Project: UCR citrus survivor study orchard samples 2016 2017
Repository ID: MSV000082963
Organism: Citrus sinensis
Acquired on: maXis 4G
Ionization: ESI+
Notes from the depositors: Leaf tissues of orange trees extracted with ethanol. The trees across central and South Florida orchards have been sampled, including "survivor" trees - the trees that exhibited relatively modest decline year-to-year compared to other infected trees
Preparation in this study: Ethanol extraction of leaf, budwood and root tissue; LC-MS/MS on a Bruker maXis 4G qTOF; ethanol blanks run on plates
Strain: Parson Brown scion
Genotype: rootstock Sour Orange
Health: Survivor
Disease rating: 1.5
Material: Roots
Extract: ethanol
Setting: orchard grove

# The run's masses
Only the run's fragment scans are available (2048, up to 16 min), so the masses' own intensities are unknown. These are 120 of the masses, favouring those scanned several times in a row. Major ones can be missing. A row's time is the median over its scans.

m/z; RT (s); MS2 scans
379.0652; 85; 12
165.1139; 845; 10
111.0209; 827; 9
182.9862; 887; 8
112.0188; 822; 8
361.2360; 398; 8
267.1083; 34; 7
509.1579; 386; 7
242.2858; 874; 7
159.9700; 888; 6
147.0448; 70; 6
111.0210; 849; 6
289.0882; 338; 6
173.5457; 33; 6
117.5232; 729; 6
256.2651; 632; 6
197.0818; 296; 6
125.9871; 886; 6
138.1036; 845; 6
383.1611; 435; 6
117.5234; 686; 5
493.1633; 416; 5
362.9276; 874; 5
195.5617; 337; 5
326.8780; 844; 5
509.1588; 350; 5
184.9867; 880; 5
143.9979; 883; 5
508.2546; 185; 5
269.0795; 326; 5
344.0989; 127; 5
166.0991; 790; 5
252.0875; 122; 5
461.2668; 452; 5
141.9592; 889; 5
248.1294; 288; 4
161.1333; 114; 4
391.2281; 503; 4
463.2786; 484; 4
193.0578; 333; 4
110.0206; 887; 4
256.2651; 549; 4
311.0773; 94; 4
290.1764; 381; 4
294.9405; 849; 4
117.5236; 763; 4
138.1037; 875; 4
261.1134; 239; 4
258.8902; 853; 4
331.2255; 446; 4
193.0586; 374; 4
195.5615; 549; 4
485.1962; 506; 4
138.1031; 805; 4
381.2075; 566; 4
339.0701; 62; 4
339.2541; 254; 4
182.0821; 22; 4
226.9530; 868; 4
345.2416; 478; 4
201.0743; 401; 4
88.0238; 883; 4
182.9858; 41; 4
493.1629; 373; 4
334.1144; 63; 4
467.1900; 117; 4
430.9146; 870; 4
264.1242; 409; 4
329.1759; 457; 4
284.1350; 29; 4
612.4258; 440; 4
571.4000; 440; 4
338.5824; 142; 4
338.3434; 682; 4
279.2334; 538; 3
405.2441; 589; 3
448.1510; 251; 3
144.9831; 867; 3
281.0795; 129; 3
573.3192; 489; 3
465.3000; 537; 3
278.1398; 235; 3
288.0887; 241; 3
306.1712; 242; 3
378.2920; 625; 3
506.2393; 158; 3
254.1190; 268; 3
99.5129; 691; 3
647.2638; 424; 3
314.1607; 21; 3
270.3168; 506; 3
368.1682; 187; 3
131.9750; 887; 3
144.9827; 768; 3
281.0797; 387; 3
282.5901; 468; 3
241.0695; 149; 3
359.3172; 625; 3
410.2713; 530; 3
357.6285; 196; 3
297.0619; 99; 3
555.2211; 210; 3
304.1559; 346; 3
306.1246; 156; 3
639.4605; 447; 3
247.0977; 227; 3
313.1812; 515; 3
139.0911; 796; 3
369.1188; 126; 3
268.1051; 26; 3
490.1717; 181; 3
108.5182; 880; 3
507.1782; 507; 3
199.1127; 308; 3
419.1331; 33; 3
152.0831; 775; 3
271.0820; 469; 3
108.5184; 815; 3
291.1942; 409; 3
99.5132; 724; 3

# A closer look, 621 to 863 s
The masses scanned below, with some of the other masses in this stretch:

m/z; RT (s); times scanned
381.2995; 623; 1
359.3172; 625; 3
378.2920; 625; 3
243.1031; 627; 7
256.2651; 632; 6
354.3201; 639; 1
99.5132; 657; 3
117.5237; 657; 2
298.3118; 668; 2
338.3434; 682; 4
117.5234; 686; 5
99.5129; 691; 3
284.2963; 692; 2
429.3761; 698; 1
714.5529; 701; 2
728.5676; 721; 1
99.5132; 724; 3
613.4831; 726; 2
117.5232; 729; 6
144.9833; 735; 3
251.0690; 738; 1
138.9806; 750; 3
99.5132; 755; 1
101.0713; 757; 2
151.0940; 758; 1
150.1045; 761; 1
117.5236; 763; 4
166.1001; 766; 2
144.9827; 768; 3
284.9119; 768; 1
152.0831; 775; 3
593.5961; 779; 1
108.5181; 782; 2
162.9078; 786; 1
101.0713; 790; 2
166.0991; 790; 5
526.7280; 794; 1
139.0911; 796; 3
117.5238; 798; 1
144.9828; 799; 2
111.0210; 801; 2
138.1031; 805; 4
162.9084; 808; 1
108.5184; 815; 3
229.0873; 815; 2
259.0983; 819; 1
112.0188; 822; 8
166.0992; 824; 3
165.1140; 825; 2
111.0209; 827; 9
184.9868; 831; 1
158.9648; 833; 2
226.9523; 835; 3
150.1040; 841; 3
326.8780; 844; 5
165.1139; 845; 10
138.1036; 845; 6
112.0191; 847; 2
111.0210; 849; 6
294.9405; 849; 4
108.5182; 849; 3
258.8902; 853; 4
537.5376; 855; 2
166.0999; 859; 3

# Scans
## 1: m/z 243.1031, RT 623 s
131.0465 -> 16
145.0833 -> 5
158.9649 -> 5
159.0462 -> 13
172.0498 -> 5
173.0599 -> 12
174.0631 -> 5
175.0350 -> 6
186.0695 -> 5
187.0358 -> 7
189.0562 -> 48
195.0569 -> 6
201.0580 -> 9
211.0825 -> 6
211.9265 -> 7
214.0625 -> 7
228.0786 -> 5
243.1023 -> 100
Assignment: Composition C15H15O3+; not identified further.
Peak formulas, by exact mass:
m/z 159.0462 C10H7O2+ (loss of C5H8O)
m/z 173.0599 C11H9O2+ (loss of C4H6O)
m/z 189.0562 C11H9O3+ (loss of C4H6)
m/z 243.1023 precursor
Possible structures (probability):
Auraptenol, C=C(C)C(O)Cc1c(OC)ccc2ccc(=O)oc12 as [M+H-H2O]+: 0.21
Meranzin, COc1ccc2ccc(=O)oc2c1CC(O)C(C)(C)O as [M+H-2H2O]+: 0.04
none of these: 0.75

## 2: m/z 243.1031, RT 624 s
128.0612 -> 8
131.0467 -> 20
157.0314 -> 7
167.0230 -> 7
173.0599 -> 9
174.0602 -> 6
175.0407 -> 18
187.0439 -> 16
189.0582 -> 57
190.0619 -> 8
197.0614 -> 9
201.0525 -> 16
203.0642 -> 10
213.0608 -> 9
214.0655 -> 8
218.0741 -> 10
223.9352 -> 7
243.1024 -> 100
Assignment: Ion formula probably C15H15O3+.

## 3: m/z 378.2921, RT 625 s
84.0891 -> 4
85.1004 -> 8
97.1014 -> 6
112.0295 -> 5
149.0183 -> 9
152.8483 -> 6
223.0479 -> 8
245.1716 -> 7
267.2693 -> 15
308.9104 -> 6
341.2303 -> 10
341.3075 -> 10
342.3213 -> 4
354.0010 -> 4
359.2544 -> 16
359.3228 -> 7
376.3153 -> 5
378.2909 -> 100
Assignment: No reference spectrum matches. No formula scored well. By mass alone: 97.1014 C7H13+, 85.1004 C6H13+.

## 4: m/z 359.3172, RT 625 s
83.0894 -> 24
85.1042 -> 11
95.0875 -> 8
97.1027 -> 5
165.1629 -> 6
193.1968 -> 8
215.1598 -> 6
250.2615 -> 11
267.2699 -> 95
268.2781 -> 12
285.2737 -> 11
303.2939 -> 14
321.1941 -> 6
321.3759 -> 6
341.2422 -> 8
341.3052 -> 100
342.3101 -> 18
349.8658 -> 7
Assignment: A weak lead: MG 18:0, C21H42O4, [M+H]+.
Peak formulas, by exact mass:
m/z 95.0875 C7H11+
m/z 97.1027 C7H13+
m/z 193.1968 C14H25+
m/z 267.2699 C18H35O+ (loss of C3H8O3)
m/z 341.3052 C21H41O3+ (loss of H2O)

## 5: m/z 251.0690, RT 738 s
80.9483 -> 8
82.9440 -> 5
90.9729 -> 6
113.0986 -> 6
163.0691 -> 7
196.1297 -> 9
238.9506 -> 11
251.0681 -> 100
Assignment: Ion formula probably C14H12NaO3+. Another ion of the same compound would help confirm this.

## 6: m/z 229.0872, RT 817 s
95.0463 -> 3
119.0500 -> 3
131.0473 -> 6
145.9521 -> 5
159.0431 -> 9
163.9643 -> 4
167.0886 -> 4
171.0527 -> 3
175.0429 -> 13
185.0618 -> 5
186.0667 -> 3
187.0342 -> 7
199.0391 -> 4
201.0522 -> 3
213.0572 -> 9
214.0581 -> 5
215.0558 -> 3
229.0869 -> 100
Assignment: Ion formula probably C14H13O3+.

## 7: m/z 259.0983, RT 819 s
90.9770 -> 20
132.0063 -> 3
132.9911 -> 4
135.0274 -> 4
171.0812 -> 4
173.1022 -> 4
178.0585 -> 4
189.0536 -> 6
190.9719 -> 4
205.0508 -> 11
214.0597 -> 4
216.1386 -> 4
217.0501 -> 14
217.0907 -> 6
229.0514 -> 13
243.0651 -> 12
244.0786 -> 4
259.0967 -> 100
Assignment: Composition C15H15O4+; not identified further. This scan alone may not settle the call.

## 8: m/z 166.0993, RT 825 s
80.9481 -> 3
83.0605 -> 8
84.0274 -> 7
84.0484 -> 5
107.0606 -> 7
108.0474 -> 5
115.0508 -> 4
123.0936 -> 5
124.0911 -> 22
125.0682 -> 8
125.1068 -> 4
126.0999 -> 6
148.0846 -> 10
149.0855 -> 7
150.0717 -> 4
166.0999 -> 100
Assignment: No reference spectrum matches. No formula scored well. Neutral losses: HNCO to 123.0936. By mass alone: 123.0936 C7H11N2+.

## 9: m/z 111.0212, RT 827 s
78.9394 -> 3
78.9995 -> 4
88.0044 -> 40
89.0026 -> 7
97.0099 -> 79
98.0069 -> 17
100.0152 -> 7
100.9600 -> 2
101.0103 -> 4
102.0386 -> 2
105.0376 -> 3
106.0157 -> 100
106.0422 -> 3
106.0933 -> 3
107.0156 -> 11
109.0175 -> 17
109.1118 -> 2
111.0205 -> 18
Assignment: Ion formula probably C2H8O3P+. This scan alone may not settle the call. Much of the strong signal is not assigned to this ion.

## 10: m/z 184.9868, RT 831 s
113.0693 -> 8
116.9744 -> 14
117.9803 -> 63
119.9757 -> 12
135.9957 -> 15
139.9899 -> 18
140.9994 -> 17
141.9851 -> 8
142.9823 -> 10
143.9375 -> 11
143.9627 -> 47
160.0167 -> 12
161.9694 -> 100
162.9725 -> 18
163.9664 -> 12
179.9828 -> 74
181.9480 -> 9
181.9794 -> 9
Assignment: Likely inorganic or metal-containing ion.

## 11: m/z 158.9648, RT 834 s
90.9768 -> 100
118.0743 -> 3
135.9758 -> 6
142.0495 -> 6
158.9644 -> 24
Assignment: Likely salt cluster ion. This scan alone may not settle the call.

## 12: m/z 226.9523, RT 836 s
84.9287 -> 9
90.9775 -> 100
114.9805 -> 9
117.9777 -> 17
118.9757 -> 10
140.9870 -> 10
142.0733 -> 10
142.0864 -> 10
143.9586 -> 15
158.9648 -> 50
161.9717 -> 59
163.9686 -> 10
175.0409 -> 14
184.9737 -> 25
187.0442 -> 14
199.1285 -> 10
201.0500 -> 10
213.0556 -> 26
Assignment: Likely salt cluster ion. This scan alone may not settle the call.

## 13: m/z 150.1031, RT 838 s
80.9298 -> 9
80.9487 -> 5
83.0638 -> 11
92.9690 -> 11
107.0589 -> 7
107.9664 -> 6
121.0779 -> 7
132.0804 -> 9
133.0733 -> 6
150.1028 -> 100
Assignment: Ion formula probably C8H12N3+. This scan alone may not settle the call.

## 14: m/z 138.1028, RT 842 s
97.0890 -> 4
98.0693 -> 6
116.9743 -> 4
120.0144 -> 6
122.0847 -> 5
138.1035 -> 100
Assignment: Ion formula probably C7H12N3+.

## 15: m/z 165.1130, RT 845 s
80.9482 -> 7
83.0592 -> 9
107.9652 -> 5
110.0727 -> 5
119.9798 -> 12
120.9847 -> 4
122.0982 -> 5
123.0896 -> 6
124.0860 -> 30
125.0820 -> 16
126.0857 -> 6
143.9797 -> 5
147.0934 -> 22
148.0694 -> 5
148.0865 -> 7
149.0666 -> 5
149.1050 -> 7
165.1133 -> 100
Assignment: Composition C8H13N4+; not identified further. This scan alone may not settle the call.

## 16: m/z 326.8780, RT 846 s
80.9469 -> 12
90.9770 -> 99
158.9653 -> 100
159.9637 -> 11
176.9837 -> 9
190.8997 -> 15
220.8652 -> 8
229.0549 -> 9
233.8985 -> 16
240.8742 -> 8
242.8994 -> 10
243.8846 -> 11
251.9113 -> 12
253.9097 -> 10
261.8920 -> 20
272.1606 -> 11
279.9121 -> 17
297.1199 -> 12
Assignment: Likely inorganic or metal-containing ion. This scan alone may not settle the call.

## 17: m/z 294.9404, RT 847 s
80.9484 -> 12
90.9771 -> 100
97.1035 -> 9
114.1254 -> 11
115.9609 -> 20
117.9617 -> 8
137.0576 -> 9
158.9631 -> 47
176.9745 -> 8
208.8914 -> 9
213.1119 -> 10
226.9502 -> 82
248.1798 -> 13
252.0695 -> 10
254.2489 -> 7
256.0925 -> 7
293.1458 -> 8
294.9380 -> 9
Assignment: Likely salt cluster ion.

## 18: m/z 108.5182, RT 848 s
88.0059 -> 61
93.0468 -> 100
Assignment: Likely inorganic or metal-containing ion. This scan alone may not settle the call.

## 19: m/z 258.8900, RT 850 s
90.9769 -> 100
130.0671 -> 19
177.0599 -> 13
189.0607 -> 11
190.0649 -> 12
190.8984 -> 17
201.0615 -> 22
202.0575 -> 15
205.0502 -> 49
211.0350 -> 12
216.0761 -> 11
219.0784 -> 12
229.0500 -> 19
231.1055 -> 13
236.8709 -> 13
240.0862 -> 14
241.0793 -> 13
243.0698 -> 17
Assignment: Reads as salt cluster ion (CH5O4Cl2Na3K+). This scan alone may not settle the call.

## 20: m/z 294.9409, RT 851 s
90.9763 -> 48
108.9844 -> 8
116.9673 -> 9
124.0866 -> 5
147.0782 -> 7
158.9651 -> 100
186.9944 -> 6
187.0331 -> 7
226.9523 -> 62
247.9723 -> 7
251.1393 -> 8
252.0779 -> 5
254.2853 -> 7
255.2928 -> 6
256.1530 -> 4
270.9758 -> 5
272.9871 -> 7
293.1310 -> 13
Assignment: Likely salt cluster ion.

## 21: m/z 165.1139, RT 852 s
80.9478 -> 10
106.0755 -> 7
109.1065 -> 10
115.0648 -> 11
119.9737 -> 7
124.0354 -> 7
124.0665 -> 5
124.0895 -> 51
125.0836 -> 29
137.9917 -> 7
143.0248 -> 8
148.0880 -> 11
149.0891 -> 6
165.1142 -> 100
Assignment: Composition C8H13N4+; not identified further. This scan alone may not settle the call.

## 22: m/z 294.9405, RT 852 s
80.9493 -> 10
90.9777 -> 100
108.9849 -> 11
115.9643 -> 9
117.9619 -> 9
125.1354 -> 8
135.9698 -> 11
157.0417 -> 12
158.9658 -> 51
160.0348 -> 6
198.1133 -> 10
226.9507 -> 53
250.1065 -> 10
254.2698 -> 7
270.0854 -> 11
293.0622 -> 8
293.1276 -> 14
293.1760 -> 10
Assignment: Likely salt cluster ion.

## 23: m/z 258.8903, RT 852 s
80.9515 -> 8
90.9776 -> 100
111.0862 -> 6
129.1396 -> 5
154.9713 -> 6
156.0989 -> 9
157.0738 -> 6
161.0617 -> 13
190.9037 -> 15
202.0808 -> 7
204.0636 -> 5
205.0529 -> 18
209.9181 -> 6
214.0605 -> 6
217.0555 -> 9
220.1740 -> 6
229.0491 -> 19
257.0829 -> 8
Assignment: Reads as salt cluster ion (CH5O4Cl2Na3K+). This scan alone may not settle the call.

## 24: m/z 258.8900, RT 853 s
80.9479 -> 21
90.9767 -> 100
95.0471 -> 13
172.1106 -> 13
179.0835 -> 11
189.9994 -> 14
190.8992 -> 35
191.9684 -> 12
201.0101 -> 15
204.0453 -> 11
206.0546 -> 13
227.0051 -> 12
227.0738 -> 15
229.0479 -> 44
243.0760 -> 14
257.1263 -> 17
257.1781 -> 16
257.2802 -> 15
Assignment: Reads as salt cluster ion (CH5O4Cl2Na3K+). This scan alone may not settle the call.

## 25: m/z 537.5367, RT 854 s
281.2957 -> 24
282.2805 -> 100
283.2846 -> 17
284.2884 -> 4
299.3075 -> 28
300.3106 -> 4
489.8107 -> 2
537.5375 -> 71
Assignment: [M+H]+ of C34H68N2O2; a weak lead is N-[2-(hexadecanoylamino)ethyl]hexadecanamide, CCCCCCCCCCCCCCCC(=O)NCCNC(=O)CCCCCCCCCCCCCCC or something close to it.
Peak formulas, by exact mass:
m/z 281.2957 C18H37N2+
m/z 282.2805 C18H36NO+
m/z 299.3075 C18H39N2O+
m/z 537.5375 precursor

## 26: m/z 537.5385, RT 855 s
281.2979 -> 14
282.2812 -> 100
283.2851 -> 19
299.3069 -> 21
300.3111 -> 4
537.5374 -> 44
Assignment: [M+H]+ of C34H68N2O2; a weak lead is N-[2-(hexadecanoylamino)ethyl]hexadecanamide, CCCCCCCCCCCCCCCC(=O)NCCNC(=O)CCCCCCCCCCCCCCC or something close to it. Class: Fatty Acyls.
Peak formulas, by exact mass:
m/z 281.2979 C18H37N2+
m/z 282.2812 C18H36NO+
m/z 299.3069 C18H39N2O+
m/z 537.5374 precursor

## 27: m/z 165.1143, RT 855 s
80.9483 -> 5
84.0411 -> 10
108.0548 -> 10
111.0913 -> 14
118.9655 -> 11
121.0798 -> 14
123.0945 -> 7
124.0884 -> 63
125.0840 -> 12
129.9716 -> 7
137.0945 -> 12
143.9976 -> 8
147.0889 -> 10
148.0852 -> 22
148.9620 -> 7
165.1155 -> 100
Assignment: Composition C8H13N4+; not identified further. This scan alone may not settle the call.
Peak formulas, by exact mass:
m/z 108.0548 C5H6N3+ (loss of C3H7N)
m/z 111.0913 C6H11N2+ (loss of C2H2N2)
m/z 124.0884 C6H10N3+ (loss of C2H3N)
m/z 125.0840 C5H9N4+ (loss of C3H4)
m/z 165.1155 precursor

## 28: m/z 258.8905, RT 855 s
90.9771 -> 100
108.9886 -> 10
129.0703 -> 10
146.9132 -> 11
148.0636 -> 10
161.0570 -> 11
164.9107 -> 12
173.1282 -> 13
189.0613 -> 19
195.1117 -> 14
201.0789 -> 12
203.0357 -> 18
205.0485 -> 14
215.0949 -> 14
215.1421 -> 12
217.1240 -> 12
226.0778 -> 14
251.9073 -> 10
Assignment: Reads as salt cluster ion (CH5O4Cl2Na3K+). This scan alone may not settle the call.

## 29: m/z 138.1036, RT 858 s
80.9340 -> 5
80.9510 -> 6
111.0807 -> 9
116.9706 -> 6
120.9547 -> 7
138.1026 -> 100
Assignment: Ion formula probably C7H12N3+. This scan alone may not settle the call.

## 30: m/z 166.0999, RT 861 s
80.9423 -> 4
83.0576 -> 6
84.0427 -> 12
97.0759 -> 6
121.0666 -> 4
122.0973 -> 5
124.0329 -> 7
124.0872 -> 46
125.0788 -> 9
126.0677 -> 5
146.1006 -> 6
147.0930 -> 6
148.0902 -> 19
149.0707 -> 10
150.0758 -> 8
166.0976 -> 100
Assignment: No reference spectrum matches. No formula scored well. Neutral losses: H2O to 148.0902. By mass alone: 122.0973 C8H12N+, 121.0666 C8H9O+.

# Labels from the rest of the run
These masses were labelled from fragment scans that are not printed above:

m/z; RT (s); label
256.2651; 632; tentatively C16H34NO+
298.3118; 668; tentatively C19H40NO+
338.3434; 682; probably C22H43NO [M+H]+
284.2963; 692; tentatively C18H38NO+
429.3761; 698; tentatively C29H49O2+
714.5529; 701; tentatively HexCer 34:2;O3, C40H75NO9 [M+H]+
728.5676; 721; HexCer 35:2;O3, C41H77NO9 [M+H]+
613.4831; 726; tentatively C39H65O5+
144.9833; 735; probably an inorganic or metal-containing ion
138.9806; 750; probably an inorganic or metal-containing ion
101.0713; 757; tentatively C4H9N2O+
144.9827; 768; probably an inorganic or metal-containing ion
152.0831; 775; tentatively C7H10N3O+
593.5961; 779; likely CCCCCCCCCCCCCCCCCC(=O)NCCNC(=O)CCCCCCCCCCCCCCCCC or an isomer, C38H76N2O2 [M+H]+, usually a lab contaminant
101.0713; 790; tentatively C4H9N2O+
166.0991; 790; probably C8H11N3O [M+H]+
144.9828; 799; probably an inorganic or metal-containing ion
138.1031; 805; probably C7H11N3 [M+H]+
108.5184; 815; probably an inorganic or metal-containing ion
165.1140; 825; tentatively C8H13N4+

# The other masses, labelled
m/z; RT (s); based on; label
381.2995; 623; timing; probably [M+Na]+ of the molecule that gives 359.3172 (tentatively MG 18:0)
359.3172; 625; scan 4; tentatively MG 18:0, C21H42O4 [M+H]+
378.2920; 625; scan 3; unknown
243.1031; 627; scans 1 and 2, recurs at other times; C15H15O3+ (perhaps background, or a peak's tail)
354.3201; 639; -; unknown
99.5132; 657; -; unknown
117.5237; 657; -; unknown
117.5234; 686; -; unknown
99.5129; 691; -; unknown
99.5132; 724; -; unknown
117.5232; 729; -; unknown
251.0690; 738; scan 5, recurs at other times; tentatively C14H12NaO3+ (perhaps background, or a peak's tail)
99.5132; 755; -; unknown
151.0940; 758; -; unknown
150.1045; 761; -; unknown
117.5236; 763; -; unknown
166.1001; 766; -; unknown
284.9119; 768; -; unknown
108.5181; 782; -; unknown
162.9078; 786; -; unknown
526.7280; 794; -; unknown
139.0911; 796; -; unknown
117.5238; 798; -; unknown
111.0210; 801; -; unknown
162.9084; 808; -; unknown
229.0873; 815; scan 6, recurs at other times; tentatively C14H13O3+ (perhaps background, or a peak's tail)
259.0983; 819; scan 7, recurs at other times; probably C15H15O4+ (perhaps background, or a peak's tail)
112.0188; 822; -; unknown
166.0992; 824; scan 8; unknown
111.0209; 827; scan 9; tentatively C2H8O3P+ (the spectrum may be mixed)
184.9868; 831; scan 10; probably an inorganic or metal-containing ion
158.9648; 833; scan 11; probably a salt cluster ion
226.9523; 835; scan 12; probably a salt cluster ion
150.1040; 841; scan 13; tentatively C8H12N3+
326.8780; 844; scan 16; probably an inorganic or metal-containing ion
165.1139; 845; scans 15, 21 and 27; probably C8H13N4+
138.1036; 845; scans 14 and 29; tentatively C7H12N3+
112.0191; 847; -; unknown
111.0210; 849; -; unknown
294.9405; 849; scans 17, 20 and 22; probably a salt cluster ion
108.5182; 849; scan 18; probably an inorganic or metal-containing ion
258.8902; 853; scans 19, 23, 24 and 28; probably a salt cluster ion
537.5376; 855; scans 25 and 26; tentatively N-[2-(hexadecanoylamino)ethyl]hexadecanamide or an isomer, C34H68N2O2 [M+H]+, usually a lab contaminant
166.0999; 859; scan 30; unknown

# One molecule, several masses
- At 625 s, 2 masses probably come from one molecule, tentatively MG 18:0 (C21H42O4): 359.3172 [M+H]+ and 381.2995 [M+Na]+.